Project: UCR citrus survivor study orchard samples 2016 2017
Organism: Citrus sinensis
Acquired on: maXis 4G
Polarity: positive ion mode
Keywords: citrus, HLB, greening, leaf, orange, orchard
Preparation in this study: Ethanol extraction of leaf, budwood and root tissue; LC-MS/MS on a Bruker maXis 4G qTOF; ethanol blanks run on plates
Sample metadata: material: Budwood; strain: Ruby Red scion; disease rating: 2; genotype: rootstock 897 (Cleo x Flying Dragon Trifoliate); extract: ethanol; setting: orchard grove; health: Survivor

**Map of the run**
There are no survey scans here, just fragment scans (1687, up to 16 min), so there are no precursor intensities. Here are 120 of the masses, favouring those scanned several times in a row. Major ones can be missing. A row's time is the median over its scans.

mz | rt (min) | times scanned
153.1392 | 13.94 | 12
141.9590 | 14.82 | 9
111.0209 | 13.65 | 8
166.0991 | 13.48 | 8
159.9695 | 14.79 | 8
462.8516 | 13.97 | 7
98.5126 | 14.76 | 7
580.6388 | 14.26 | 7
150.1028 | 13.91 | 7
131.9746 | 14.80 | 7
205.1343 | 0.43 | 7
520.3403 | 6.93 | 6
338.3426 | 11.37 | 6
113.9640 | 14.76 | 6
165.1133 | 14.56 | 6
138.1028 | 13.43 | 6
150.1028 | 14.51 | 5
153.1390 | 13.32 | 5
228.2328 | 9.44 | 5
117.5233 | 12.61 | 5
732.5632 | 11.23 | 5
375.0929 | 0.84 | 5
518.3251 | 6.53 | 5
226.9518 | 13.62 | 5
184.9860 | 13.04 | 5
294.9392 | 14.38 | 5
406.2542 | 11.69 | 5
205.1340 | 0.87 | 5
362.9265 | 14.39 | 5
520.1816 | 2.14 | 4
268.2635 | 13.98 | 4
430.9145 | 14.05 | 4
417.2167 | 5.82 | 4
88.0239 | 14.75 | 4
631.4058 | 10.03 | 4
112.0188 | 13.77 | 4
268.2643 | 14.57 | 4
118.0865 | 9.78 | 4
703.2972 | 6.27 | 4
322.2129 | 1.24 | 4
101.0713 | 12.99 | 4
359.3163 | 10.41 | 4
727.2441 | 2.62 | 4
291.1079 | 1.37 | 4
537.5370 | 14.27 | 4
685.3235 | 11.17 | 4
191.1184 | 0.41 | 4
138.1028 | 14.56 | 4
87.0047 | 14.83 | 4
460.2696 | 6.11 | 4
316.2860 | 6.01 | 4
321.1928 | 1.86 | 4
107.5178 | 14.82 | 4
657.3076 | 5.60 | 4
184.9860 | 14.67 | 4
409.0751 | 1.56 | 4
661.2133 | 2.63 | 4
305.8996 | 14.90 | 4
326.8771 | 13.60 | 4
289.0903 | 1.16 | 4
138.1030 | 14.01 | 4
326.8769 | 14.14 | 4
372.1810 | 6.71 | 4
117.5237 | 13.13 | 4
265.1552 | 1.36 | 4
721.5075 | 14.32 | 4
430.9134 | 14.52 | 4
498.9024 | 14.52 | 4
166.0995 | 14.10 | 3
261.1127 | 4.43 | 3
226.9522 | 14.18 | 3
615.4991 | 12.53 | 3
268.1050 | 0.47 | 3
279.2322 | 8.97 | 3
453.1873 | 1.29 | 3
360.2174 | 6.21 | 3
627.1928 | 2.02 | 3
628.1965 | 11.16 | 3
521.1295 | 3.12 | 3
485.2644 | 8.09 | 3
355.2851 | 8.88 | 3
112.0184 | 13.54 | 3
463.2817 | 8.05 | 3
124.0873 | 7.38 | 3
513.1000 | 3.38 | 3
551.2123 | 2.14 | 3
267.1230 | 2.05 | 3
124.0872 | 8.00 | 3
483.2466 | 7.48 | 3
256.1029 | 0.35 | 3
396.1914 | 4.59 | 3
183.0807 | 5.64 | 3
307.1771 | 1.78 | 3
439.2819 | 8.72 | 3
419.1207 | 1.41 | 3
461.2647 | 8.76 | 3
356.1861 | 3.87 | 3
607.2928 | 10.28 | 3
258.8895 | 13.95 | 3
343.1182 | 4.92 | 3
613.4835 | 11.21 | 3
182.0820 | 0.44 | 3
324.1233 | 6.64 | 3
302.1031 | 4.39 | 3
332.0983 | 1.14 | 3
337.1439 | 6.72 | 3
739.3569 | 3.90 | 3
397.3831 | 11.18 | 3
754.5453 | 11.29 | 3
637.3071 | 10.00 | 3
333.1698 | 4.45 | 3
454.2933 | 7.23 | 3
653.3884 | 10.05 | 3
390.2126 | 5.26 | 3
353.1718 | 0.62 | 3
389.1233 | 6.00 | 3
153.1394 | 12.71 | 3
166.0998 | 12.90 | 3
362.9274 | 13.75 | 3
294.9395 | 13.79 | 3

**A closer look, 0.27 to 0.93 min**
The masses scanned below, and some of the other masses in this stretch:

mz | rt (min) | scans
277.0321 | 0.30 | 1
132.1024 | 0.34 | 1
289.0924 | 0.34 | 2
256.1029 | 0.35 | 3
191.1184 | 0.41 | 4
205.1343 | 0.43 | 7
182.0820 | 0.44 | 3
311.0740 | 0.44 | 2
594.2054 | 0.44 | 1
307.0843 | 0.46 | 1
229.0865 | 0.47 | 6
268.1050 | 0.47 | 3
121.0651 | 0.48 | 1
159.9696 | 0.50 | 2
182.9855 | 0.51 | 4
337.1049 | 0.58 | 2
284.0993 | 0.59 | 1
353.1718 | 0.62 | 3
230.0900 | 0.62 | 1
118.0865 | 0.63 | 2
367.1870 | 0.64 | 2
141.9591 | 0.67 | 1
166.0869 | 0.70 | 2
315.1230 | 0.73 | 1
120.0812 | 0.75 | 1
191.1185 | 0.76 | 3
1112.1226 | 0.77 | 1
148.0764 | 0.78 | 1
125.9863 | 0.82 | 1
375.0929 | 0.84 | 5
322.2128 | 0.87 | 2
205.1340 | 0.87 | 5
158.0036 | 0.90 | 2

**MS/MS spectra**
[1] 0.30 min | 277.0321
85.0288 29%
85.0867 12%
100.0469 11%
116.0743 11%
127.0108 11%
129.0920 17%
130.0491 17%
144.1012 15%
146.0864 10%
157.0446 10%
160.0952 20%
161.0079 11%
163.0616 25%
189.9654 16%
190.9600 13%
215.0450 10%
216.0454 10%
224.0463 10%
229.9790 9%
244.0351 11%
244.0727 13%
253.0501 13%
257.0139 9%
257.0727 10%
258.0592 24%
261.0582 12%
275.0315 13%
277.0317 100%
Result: Small ions: 85.0288 C4H5O2+. Formula: undetermined. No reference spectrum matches.

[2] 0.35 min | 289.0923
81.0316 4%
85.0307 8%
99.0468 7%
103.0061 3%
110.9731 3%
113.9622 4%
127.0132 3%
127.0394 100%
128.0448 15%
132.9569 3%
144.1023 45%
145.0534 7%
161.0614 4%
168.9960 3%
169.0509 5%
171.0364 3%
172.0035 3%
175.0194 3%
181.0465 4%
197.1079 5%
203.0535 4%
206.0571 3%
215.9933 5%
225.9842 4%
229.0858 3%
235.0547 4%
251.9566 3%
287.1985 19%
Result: The ion is C12H17O8+. (p = 0.99).
Annotated peaks:
127.0394 C6H7O3+

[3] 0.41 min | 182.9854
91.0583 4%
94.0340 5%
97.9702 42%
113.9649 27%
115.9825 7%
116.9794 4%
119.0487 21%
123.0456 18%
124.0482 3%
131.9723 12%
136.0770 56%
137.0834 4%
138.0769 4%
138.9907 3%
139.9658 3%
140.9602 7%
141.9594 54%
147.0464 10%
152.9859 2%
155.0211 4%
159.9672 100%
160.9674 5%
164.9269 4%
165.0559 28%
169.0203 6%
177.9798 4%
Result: Likely inorganic or metal-containing ion. (p = 0.80)

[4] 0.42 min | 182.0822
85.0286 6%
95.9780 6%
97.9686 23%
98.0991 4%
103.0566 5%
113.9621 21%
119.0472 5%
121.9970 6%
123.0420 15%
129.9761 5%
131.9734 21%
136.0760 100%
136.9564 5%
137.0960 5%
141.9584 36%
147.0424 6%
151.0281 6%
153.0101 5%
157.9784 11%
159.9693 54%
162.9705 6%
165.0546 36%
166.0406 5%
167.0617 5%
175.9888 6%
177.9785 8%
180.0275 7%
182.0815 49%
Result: Tyrosine, NC(Cc1ccc(O)cc1)C(=O)O; C9H11NO3, [M+H]+. No standard was run.

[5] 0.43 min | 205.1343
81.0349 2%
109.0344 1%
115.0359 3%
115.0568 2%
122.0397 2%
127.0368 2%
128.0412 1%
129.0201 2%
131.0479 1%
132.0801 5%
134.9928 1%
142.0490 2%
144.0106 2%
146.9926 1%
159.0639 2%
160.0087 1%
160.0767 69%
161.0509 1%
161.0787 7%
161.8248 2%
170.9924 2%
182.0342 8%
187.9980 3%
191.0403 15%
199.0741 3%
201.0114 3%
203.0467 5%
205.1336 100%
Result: C12H17N2O+; most likely C12H16N2O as [M+H]+. No structure assigned. (p = 0.91).
Annotated peaks:
132.0801 C9H10N+
160.0767 C10H10NO+
205.1336 C12H17N2O+ precursor

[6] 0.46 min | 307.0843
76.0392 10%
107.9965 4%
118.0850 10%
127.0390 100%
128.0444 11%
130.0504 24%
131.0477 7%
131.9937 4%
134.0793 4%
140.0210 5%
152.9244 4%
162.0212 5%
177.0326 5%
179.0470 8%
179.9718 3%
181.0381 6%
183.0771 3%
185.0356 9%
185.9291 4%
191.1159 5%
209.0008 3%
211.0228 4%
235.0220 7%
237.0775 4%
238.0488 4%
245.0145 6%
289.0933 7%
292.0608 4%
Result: Small ions: 127.0390 C6H7O3+, 76.0392 C2H6NO2+. Formula: undetermined. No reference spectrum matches.

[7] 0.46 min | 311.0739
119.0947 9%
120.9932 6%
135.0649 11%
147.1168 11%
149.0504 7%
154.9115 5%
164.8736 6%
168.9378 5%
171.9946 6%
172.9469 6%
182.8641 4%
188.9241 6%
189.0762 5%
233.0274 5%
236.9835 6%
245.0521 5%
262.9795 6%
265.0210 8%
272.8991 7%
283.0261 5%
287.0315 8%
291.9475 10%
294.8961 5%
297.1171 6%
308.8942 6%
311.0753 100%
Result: Best ion formula, uncertain: C12H16NaO8+.

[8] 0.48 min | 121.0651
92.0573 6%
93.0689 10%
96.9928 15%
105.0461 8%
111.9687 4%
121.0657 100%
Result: Best ion formula, uncertain: C8H9O+.

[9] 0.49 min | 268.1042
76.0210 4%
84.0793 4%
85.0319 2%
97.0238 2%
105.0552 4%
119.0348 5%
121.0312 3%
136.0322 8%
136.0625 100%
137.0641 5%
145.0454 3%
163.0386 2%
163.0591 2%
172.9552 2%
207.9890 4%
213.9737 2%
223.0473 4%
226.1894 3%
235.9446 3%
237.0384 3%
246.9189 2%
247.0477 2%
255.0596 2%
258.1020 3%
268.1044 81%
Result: C10H14N5O4+; most likely C10H13N5O4 as [M+H]+. No structure assigned. A better scan would help confirm this. (p = 0.87).
Annotated peaks:
136.0625 C5H6N5+
268.1044 C10H14N5O4+ precursor
Possible structures for C10H13N5O4 [M+H]+ (probability):
Adenosine, Nc1ncnc2c1ncn2C1OC(CO)C(O)C1O 0.14
2-(hydroxymethyl)-5-(2-imino-1H-purin-9-yl)oxolane-3,4-diol, N=c1nc2c(c[nH]1)ncn2C1OC(CO)C(O)C1O 0.05
2-(6-aminopurin-9-yl)-5-(hydroxymethyl)oxolane-2,3-diol, Nc1ncnc2c1ncn2C1(O)OC(CO)CC1O 0.03
not listed 0.78

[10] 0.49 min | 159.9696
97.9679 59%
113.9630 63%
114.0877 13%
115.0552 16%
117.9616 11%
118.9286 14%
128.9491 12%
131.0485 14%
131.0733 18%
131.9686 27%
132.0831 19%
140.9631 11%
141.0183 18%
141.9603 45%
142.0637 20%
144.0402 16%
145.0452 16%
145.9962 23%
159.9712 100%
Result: Best ion formula, uncertain: C4H2NO4S+. This spectrum alone may not be enough to confirm it.

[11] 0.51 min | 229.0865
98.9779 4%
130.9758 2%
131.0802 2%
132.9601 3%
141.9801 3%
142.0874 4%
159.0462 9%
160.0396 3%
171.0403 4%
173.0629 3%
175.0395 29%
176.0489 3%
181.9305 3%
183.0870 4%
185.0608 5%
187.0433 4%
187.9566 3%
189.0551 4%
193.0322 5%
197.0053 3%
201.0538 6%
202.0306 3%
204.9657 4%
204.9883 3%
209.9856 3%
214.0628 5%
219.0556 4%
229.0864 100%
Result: The ion is C14H13O3+.

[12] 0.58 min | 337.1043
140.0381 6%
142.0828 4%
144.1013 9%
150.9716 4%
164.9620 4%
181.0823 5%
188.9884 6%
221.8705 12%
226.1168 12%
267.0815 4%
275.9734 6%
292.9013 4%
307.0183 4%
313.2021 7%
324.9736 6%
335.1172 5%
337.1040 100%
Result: Best ion formula, uncertain: C18H18NaO5+. This ion alone may not settle the call.

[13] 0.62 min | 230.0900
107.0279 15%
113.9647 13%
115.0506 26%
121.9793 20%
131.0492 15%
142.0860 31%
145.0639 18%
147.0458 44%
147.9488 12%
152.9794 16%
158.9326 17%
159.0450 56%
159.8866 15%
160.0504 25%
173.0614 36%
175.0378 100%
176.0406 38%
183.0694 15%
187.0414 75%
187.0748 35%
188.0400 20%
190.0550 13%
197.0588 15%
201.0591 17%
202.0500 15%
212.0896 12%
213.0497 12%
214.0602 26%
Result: Best ion formula, uncertain: C14H13O3+. The selected precursor is its M+1 isotope peak.

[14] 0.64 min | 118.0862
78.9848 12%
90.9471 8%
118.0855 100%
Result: Best ion formula, uncertain: C5H12NO2+.

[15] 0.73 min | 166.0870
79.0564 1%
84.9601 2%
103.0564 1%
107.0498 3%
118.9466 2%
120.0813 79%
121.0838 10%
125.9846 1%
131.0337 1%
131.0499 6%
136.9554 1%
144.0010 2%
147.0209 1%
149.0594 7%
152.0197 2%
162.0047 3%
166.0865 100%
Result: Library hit: Phenylalanine; C9H11NO2; [M+H]+; NC(Cc1ccccc1)C(=O)O.
Annotated peaks:
107.0498 C7H7O+
120.0813 C8H10N+
131.0499 C9H7O+
149.0594 C9H9O2+
166.0865 C9H12NO2+ precursor

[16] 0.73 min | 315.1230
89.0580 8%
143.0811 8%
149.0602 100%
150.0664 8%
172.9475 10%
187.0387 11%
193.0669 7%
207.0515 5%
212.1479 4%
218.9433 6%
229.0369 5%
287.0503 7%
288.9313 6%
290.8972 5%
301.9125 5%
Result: Best ion formula, uncertain: C18H19O5+. (p = 0.79).
Annotated peaks:
149.0602 C9H9O2+
187.0387 C11H7O3+
Possible structures for C18H18O5 [M+H]+ (probability):
Diethylene glycol dibenzoate, O=C(OCCOCCOC(=O)c1ccccc1)c1ccccc1 0.11
not listed 0.89

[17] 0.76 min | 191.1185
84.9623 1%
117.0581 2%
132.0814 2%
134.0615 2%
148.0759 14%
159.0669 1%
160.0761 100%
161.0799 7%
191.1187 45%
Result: The ion is C11H15N2O+. (p = 1.00). Likely class: Indoles and derivatives.
Annotated peaks:
148.0759 C9H10NO+
160.0761 C10H10NO+
191.1187 C11H15N2O+ precursor

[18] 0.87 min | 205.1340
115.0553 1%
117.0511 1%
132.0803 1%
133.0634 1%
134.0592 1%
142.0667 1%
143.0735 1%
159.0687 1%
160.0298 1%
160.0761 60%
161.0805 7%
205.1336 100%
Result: C12H17N2O+; most likely C12H16N2O as [M+H]+. No structure assigned. (p = 0.98).
Annotated peaks:
160.0761 C10H10NO+
205.1336 C12H17N2O+ precursor
Possible structures for C12H16N2O [M+H]+ (probability):
Bufotenine, CN(C)CCc1c[nH]c2ccc(O)cc12 0.28
Psilocin, CN(C)CCc1c[nH]c2cccc(O)c12 0.08
not listed 0.64

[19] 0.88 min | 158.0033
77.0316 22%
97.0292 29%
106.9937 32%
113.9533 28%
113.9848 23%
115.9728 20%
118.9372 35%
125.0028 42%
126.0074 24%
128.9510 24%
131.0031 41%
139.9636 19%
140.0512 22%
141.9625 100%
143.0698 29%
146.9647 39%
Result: Likely inorganic or metal-containing ion. A better scan would help confirm this. (p = 0.71)

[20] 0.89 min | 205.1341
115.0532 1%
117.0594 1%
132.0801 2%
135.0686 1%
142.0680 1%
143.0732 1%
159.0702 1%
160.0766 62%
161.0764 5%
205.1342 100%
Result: C12H17N2O+; most likely C12H16N2O as [M+H]+. No structure assigned. (p = 0.98).
Annotated peaks:
160.0766 C10H10NO+
205.1342 C12H17N2O+ precursor
Possible structures for C12H16N2O [M+H]+ (probability):
Bufotenine, CN(C)CCc1c[nH]c2ccc(O)cc12 0.28
Psilocin, CN(C)CCc1c[nH]c2cccc(O)c12 0.08
not listed 0.64

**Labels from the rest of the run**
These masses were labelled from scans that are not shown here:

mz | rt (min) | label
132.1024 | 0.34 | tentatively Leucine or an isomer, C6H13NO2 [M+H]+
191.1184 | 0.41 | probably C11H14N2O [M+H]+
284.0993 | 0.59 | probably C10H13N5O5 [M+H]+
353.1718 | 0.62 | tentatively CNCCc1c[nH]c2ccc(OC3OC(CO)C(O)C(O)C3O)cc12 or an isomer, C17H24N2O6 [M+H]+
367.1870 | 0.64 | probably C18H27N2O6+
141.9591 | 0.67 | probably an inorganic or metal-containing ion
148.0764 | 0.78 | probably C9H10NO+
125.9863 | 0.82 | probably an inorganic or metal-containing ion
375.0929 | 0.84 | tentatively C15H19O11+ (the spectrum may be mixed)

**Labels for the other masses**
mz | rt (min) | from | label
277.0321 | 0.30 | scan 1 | unknown
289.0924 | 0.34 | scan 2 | C12H17O8+
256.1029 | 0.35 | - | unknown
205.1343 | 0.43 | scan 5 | probably C12H16N2O [M+H]+
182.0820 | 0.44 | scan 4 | likely Tyrosine, C9H11NO3 [M+H]+
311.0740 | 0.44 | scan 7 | tentatively C12H16NaO8+
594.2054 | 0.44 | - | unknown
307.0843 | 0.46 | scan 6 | unknown
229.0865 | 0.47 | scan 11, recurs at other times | probably C14H13O3+ (perhaps background, or a peak's tail)
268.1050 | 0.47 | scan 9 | probably C10H13N5O4 [M+H]+
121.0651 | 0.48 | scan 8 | tentatively C8H9O+
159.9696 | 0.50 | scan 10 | tentatively C4H2NO4S+
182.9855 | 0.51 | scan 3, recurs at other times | probably an inorganic or metal-containing ion (perhaps background, or a peak's tail)
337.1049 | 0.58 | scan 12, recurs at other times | tentatively C18H18NaO5+ (perhaps background, or a peak's tail)
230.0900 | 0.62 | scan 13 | perhaps an isotope peak of C14H13O3+
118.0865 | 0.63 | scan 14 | tentatively C5H12NO2+
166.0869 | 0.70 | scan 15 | putatively Phenylalanine, C9H11NO2 [M+H]+
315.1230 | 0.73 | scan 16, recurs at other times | tentatively C18H19O5+ (perhaps background, or a peak's tail)
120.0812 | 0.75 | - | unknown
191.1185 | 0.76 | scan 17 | C11H15N2O+
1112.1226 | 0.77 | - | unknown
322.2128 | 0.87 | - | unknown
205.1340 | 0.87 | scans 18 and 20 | probably C12H16N2O [M+H]+
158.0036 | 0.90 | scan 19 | probably an inorganic or metal-containing ion